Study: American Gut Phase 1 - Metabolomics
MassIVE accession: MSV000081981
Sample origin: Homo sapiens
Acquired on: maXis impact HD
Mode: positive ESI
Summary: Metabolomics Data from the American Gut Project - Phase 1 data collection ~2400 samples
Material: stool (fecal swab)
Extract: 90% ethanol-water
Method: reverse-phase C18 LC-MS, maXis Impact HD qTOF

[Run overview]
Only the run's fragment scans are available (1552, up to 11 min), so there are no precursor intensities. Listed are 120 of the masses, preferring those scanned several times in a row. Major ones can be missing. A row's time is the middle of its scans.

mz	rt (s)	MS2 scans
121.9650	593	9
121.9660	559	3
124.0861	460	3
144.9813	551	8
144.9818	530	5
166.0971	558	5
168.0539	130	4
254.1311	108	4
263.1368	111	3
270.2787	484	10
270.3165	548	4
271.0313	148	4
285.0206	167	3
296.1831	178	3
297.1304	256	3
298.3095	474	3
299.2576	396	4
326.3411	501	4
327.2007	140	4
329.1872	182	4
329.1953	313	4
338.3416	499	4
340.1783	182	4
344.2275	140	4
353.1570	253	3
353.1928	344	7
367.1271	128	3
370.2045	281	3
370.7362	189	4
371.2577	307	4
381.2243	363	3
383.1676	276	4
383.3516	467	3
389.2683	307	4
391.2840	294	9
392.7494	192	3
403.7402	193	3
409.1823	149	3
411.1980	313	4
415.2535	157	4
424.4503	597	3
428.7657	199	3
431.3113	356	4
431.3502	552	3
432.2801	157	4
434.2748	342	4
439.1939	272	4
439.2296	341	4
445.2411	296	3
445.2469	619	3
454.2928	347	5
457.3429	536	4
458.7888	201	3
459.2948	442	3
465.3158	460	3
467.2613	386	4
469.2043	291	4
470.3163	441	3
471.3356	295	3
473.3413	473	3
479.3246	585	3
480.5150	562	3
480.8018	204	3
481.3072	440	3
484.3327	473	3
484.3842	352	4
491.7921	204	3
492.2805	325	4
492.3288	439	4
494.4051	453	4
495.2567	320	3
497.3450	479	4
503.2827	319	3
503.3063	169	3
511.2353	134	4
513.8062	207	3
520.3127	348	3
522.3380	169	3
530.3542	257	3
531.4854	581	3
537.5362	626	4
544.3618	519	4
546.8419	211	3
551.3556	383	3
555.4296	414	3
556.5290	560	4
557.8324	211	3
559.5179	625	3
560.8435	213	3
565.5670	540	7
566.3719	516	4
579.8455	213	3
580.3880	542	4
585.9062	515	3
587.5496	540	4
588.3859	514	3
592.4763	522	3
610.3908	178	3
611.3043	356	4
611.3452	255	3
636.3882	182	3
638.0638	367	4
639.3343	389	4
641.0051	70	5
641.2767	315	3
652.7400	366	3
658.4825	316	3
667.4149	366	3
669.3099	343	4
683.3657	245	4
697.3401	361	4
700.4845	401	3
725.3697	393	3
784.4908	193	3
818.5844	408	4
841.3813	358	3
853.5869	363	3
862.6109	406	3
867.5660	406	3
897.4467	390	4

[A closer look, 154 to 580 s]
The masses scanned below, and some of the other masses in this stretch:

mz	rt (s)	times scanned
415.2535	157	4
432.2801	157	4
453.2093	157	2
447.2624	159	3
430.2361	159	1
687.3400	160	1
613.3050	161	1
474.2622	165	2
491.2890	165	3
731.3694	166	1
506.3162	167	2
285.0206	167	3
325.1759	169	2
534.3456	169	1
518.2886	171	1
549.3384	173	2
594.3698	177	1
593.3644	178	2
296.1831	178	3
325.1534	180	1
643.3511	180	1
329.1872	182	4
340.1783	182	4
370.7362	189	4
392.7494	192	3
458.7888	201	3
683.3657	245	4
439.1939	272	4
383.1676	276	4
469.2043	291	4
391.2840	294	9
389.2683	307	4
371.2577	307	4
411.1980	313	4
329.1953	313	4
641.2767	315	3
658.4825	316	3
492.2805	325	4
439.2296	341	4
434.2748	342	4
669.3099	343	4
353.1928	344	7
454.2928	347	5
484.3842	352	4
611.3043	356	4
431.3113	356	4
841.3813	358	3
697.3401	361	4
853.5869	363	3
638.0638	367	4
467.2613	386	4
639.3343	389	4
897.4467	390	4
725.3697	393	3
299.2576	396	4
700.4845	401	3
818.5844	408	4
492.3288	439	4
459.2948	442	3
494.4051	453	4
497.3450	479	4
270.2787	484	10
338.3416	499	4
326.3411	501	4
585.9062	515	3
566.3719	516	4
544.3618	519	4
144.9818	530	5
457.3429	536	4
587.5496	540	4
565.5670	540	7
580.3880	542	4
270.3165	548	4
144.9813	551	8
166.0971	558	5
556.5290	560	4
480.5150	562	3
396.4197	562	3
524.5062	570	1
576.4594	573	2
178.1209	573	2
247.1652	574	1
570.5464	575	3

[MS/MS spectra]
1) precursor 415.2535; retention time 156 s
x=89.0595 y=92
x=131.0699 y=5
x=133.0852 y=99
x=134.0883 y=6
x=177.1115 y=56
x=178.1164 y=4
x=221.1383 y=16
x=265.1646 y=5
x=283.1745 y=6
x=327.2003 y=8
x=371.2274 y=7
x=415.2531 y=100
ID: [M+H]+ of Nonaethylene glycol (C18H38O10); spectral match. OCCOCCOCCOCCOCCOCCOCCOCCOCCO A positional isomer or stereoisomer could give the same spectrum.
Peak assignments: 415.2531: C18H39O10+ precursor; 371.2274: C16H35O9+ loss of C2H4O; 327.2003: C14H31O8+ from *OCCOCCOCCOCCOCCOCCOCCO; 283.1745: C12H27O7+ from *OCCOCCOCCOCCOCCOCCO; 265.1646: C12H25O6+ from *CCOCCOCCOCCOCCOCCO; 221.1383: C10H21O5+ from *CCOCCOCCOCCOCCO; 177.1115: C8H17O4+ from *CCOCCOCCOCCO; 133.0852: C6H13O3+ from *CCOCCOCCO; 131.0699: C6H11O3+; 89.0595: C4H9O2+ from *CCOCCO

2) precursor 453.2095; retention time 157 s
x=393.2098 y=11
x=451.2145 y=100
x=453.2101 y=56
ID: Elutes with scan 1, and the two masses fit one molecule, C18H38O10, as [M+H]+ there and [M+K]+ here. The ion is then C18H38KO10+.

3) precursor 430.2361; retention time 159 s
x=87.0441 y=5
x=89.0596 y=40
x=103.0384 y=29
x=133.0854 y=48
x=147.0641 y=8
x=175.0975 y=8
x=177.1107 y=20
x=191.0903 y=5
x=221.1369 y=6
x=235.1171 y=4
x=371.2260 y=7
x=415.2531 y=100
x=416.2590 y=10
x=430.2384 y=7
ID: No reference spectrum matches. No confident formula. Low-mass fragments fit 103.0384 C4H7O3+, 89.0596 C4H9O2+, 87.0441 C4H7O2+. Often a marker: 89.0596 (polyethylene glycol unit); isomers are possible.

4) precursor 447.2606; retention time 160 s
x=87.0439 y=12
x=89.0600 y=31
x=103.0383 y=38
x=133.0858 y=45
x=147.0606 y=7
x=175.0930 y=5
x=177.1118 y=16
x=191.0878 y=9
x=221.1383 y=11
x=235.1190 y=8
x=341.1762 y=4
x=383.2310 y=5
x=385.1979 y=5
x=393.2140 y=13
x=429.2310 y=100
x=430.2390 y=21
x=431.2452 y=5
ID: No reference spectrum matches. No confident formula. Low-mass fragments fit 103.0383 C4H7O3+, 89.0600 C4H9O2+, 87.0439 C4H7O2+. Often a marker: 89.0600 (polyethylene glycol unit); isomers are possible.

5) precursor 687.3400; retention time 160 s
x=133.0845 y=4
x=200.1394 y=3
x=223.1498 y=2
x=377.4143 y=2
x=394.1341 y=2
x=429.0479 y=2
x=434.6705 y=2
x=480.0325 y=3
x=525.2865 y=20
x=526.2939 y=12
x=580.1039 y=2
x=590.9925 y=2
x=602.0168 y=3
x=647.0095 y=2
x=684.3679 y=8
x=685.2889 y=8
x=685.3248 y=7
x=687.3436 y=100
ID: Best ion formula, uncertain: C28H56NaO17+. A better scan would help confirm this.

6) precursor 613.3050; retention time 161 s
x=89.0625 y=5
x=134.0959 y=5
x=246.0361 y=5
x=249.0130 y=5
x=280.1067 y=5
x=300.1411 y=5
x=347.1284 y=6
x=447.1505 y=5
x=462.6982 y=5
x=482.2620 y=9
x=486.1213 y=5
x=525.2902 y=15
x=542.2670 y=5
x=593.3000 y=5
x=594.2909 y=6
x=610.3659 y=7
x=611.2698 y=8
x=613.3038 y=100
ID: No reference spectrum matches. No confident formula. Losses from the precursor: HF to 593.3000. Low-mass fragments fit 134.0959 C9H12N+.

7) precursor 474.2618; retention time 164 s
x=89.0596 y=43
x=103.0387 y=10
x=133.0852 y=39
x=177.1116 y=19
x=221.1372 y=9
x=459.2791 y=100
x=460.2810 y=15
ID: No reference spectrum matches. No confident formula. Low-mass fragments fit 103.0387 C4H7O3+, 89.0596 C4H9O2+. Often a marker: 89.0596 (polyethylene glycol unit); isomers are possible.

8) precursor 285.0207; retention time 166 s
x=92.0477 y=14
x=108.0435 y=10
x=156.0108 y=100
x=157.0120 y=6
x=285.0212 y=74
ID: [M+H]+ of C10H9ClN4O2S; a weak lead is Sulfaclozine, Nc1ccc(S(=O)(=O)Nc2cncc(Cl)n2)cc1 or something close to it. (p = 0.60). Likely class: Benzene and substituted derivatives. A better scan would help confirm this.
Peak assignments: 285.0212: C10H10ClN4O2S+ precursor; 156.0108: C6H6NO2S+; 108.0435: C6H6NO+

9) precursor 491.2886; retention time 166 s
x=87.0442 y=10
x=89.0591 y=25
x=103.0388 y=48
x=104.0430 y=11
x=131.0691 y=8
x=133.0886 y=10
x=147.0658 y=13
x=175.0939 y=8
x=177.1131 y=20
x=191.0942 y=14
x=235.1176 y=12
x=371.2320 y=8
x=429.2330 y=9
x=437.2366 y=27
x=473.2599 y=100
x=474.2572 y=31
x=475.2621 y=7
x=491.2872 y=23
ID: Best ion formula, uncertain: C28H44O5P+. The call may need more than this one scan.

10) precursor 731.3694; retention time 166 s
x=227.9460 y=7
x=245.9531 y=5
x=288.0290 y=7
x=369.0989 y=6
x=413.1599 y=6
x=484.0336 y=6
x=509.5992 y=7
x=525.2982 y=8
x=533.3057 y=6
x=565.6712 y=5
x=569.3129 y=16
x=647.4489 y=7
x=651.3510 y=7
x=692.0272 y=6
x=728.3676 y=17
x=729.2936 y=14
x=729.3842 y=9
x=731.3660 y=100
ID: Best ion formula, uncertain: C30H60NaO18+. This ion alone may not settle the call.

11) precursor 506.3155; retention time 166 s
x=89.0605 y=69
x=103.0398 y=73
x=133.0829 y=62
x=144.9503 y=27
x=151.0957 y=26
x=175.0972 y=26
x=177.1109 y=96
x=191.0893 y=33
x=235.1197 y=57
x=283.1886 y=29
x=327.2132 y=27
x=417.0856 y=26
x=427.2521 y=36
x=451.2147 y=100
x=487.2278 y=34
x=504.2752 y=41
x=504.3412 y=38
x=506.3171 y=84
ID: Best ion formula, uncertain: C21H48NO12+. A better scan would help confirm this. Much of the strong signal is not assigned to this ion.

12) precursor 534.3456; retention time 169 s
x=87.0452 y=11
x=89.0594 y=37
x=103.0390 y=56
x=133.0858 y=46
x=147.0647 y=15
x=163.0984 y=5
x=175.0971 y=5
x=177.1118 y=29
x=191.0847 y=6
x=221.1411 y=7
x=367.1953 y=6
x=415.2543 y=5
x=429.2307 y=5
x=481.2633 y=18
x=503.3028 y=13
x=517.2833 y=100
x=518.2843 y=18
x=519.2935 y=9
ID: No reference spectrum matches. No confident formula. Losses from the precursor: CH5N to 503.3028. Low-mass fragments fit 103.0390 C4H7O3+, 89.0594 C4H9O2+. Often a marker: 89.0594 (polyethylene glycol unit); isomers are possible.

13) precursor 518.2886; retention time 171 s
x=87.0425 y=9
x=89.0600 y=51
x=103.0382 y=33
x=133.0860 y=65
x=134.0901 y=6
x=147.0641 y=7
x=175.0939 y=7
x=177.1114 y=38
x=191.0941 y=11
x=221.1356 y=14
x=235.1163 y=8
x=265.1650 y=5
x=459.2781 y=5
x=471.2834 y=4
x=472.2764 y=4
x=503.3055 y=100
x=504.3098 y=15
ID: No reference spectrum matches. No confident formula. Low-mass fragments fit 133.0860 C6H13O3+, 103.0382 C4H7O3+, 89.0600 C4H9O2+. Often a marker: 133.0860 (polyethylene glycol unit), 89.0600 (polyethylene glycol unit); isomers are possible.

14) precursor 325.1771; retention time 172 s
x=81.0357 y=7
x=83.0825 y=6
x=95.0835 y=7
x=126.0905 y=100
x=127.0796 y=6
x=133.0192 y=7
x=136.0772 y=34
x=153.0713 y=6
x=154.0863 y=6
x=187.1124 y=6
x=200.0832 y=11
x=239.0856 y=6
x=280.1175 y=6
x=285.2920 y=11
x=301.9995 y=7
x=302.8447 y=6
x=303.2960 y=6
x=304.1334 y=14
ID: Likely formula C16H24N2O5 ([M+H]+, ion C16H25N2O5+). A better scan would help confirm this. (p = 0.73).
Peak assignments: 280.1175: C14H18NO5+ loss of C2H7N; 200.0832: C13H12O2+•; 187.1124: C13H15O+; 154.0863: C8H12NO2+; 126.0905: C7H12NO+

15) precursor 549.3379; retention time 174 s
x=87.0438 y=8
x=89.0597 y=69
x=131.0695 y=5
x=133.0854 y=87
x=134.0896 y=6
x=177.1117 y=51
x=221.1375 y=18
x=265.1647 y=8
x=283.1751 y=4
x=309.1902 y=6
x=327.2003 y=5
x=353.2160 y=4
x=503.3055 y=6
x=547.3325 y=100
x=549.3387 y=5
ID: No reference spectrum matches. No confident formula. Low-mass fragments fit 89.0597 C4H9O2+, 87.0438 C4H7O2+. Often a marker: 89.0597 (polyethylene glycol unit); isomers are possible.

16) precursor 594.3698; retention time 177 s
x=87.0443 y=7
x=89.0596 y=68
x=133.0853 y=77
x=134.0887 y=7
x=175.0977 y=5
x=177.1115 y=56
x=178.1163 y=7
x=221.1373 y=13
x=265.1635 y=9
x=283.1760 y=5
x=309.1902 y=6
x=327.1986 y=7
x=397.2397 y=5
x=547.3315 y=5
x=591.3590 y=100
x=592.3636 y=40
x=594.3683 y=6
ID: Likely formula C25H52O14 ([M+NH4]+, ion C25H56NO14+). (p = 0.89).
Peak assignments: 547.3315: C24H51O13+ loss of CH5NO; 309.1902: C14H29O7+; 283.1760: C12H27O7+; 265.1635: C12H25O6+; 221.1373: C10H21O5+; 177.1115: C8H17O4+; 133.0853: C6H13O3+; 89.0596: C4H9O2+; 87.0443: C4H7O2+
Structure candidates for C25H52O14 [M+NH4]+, most likely first: OCCOCCOCCOCCOCCOCCOCCOCCOCCOCCOCCOCCOCO (in silico): 0.08; OCCOCCOCCOCCOCCOCCOCCOCCOCCOCCOCCOCC(O)CO (in silico): 0.05; not listed: 0.87

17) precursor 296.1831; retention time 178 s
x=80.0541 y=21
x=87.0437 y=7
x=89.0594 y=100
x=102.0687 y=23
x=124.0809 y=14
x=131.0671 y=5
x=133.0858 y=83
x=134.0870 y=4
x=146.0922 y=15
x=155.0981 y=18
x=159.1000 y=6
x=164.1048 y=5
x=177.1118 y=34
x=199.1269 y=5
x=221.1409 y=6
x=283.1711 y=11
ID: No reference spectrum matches. No confident formula. Low-mass fragments fit 89.0594 C4H9O2+, 87.0437 C4H7O2+. Often a marker: 89.0594 (polyethylene glycol unit); isomers are possible.

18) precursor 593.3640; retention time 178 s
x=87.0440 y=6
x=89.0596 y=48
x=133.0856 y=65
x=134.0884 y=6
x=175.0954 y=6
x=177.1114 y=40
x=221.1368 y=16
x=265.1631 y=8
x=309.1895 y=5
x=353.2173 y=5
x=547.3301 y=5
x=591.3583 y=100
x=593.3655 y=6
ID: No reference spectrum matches. No confident formula. Low-mass fragments fit 89.0596 C4H9O2+, 87.0440 C4H7O2+. Often a marker: 89.0596 (polyethylene glycol unit); isomers are possible.

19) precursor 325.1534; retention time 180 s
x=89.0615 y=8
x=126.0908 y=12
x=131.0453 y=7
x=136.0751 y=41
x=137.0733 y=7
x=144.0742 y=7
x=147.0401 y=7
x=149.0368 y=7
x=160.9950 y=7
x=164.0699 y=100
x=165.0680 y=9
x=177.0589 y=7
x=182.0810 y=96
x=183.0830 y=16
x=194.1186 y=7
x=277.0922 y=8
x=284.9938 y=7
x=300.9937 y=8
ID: Best ion formula, uncertain: C19H21N2O3+. A better scan would help confirm this. (p = 0.73).
Peak assignments: 182.0810: C9H12NO3+; 164.0699: C9H10NO2+; 136.0751: C8H10NO+; 131.0453: C4H7N2O3+; 126.0908: C7H12NO+

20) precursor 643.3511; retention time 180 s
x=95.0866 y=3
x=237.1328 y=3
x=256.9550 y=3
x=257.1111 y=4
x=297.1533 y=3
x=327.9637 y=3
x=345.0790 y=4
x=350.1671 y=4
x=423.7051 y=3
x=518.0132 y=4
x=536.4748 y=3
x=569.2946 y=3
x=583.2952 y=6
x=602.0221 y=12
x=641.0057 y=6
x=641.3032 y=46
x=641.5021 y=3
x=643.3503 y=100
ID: Best ion formula, uncertain: C27H56NaO15+. This ion alone may not settle the call.

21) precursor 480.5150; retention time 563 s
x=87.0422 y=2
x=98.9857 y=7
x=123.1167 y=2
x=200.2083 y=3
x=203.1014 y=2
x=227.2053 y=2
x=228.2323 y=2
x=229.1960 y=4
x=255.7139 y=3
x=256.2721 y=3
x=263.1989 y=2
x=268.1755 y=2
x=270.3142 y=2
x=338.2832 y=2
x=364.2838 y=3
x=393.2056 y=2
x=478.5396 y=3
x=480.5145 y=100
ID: Best ion formula, uncertain: C32H66NO+. A better scan would help confirm this.

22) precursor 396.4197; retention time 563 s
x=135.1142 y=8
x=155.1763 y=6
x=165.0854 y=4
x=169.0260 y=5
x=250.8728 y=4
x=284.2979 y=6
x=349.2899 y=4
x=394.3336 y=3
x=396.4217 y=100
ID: Best ion formula, uncertain: C26H54NO+. A better scan would help confirm this.

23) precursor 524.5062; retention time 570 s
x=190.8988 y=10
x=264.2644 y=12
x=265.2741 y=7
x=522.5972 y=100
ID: Ion formula C33H66NO3+; adduct and structure open. A better scan would help confirm this. Much of the strong signal is not assigned to this ion.

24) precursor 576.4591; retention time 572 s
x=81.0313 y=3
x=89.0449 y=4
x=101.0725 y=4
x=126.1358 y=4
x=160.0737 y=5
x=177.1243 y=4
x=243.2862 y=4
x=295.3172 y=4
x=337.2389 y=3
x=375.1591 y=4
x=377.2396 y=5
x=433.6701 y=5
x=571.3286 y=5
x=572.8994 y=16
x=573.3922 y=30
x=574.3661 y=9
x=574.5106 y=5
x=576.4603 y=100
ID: Best ion formula, uncertain: C33H63NNaO5+. This ion alone may not settle the call.

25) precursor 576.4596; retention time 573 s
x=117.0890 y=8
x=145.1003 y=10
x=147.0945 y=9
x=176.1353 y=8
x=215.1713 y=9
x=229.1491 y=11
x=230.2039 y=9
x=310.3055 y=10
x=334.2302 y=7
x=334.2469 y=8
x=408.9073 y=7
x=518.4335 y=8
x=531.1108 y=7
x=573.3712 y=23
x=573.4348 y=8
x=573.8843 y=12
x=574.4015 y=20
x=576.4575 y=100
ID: Best ion formula, uncertain: C33H63NNaO5+. This ion alone may not settle the call.

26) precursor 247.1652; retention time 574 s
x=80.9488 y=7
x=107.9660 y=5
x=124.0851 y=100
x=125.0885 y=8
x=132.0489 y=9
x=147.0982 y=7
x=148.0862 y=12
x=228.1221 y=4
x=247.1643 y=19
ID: Best ion formula, uncertain: C12H19N6+. A better scan would help confirm this. Much of the strong signal is not assigned to this ion.

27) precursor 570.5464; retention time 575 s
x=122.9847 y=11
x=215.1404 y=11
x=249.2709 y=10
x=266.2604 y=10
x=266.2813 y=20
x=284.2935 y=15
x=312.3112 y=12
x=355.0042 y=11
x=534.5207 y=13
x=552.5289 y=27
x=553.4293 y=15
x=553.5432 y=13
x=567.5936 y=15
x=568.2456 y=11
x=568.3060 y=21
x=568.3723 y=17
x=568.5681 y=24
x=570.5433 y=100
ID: Best ion formula, uncertain: C35H72NO4+.

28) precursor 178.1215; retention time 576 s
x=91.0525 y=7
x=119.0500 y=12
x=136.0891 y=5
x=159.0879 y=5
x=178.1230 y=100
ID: Best ion formula, uncertain: C11H16NO+. A better scan would help confirm this.

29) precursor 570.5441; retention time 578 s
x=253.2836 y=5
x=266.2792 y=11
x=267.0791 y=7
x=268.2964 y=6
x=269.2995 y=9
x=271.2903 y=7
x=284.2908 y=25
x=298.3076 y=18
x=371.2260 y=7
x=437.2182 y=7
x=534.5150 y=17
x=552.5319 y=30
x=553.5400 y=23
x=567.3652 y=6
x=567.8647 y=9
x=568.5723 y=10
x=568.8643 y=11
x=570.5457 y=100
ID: Probably Cer 35:0;O3, C35H71NO4, as [M+H]+.

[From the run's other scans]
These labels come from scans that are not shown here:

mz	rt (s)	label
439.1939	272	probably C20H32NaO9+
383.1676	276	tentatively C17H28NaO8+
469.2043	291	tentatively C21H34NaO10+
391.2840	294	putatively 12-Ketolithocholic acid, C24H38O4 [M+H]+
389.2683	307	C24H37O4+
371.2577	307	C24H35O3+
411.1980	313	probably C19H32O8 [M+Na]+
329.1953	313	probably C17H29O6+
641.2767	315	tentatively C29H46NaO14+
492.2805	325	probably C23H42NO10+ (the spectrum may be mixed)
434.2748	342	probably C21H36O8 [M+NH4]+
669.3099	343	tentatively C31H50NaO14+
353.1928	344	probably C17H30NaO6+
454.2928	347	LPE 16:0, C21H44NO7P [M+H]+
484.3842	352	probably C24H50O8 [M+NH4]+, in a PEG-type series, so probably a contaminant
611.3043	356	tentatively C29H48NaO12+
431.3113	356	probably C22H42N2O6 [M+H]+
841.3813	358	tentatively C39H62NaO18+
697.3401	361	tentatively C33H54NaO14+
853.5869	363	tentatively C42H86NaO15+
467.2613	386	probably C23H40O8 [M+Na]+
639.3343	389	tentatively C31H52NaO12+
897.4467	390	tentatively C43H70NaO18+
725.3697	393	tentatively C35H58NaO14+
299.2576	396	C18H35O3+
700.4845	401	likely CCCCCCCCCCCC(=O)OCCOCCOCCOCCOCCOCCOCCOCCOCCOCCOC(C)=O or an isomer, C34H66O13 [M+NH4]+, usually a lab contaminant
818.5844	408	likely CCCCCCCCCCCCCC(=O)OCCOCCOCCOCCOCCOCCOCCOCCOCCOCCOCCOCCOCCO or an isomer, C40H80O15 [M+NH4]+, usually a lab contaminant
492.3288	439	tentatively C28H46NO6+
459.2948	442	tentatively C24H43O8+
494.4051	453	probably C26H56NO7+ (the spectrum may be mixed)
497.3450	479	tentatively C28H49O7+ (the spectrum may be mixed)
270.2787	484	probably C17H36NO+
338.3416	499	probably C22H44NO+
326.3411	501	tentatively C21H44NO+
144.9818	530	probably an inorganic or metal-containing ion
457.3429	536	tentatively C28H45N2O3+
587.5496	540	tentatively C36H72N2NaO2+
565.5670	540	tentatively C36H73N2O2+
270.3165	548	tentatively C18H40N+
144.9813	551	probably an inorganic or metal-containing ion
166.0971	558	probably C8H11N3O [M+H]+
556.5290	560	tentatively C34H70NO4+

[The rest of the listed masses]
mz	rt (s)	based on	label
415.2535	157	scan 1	putatively Nonaethylene glycol, C18H38O10 [M+H]+, usually a lab contaminant
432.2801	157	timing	probably [M+NH4]+ of the molecule that gives 415.2535 (putatively Nonaethylene glycol), usually a lab contaminant
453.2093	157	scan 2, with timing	probably [M+K]+ of the molecule that gives 415.2535 (putatively Nonaethylene glycol), usually a lab contaminant
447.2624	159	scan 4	not assigned
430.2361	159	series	likely an ethoxylated polymer, in a series 44.026 Da apart in neutral mass
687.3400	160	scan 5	tentatively C28H56NaO17+
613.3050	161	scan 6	not assigned
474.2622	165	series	likely an ethoxylated polymer, in a series 44.026 Da apart in neutral mass
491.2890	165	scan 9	tentatively C28H44O5P+
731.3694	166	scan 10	tentatively C30H60NaO18+
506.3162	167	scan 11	tentatively C21H48NO12+ (the spectrum may be mixed)
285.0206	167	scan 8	tentatively Sulfaclozine or an isomer, C10H9ClN4O2S [M+H]+, often an added standard
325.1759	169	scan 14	probably C16H24N2O5 [M+H]+
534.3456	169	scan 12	not assigned
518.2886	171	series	likely an ethoxylated polymer, in a series 44.026 Da apart in neutral mass
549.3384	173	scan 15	not assigned
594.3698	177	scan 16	probably C25H52O14 [M+NH4]+
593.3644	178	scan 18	not assigned
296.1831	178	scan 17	not assigned
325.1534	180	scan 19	tentatively C19H21N2O3+
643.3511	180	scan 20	tentatively C27H56NaO15+
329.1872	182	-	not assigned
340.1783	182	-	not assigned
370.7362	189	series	likely an ethoxylated polymer, in a series 44.026 Da apart in neutral mass
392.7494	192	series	likely an ethoxylated polymer, in a series 44.026 Da apart in neutral mass
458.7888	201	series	likely an ethoxylated polymer, in a series 44.026 Da apart in neutral mass
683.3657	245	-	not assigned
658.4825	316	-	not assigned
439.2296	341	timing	probably [M+Na]+ of the molecule that gives 434.2748 (C21H36O8)
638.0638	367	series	likely an ethoxylated polymer, in a series 44.026 Da apart in neutral mass
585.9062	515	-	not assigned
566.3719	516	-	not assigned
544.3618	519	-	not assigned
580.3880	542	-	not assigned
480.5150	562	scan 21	tentatively C32H66NO+
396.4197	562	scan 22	tentatively C26H54NO+
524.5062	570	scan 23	probably C33H66NO3+ (the spectrum may be mixed)
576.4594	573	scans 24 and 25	tentatively C33H63NNaO5+
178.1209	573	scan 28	tentatively C11H16NO+
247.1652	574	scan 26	tentatively C12H19N6+ (the spectrum may be mixed)
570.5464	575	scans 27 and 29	likely Cer 35:0;O3, C35H71NO4 [M+H]+

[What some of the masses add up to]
- At 157 s, 3 masses probably come from one molecule, putatively Nonaethylene glycol (C18H38O10), usually a lab contaminant: 415.2535 [M+H]+, 432.2801 [M+NH4]+ and 453.2093 [M+K]+.
- At 342 s, 2 masses probably come from one molecule, C21H36O8: 434.2748 [M+NH4]+ and 439.2296 [M+Na]+.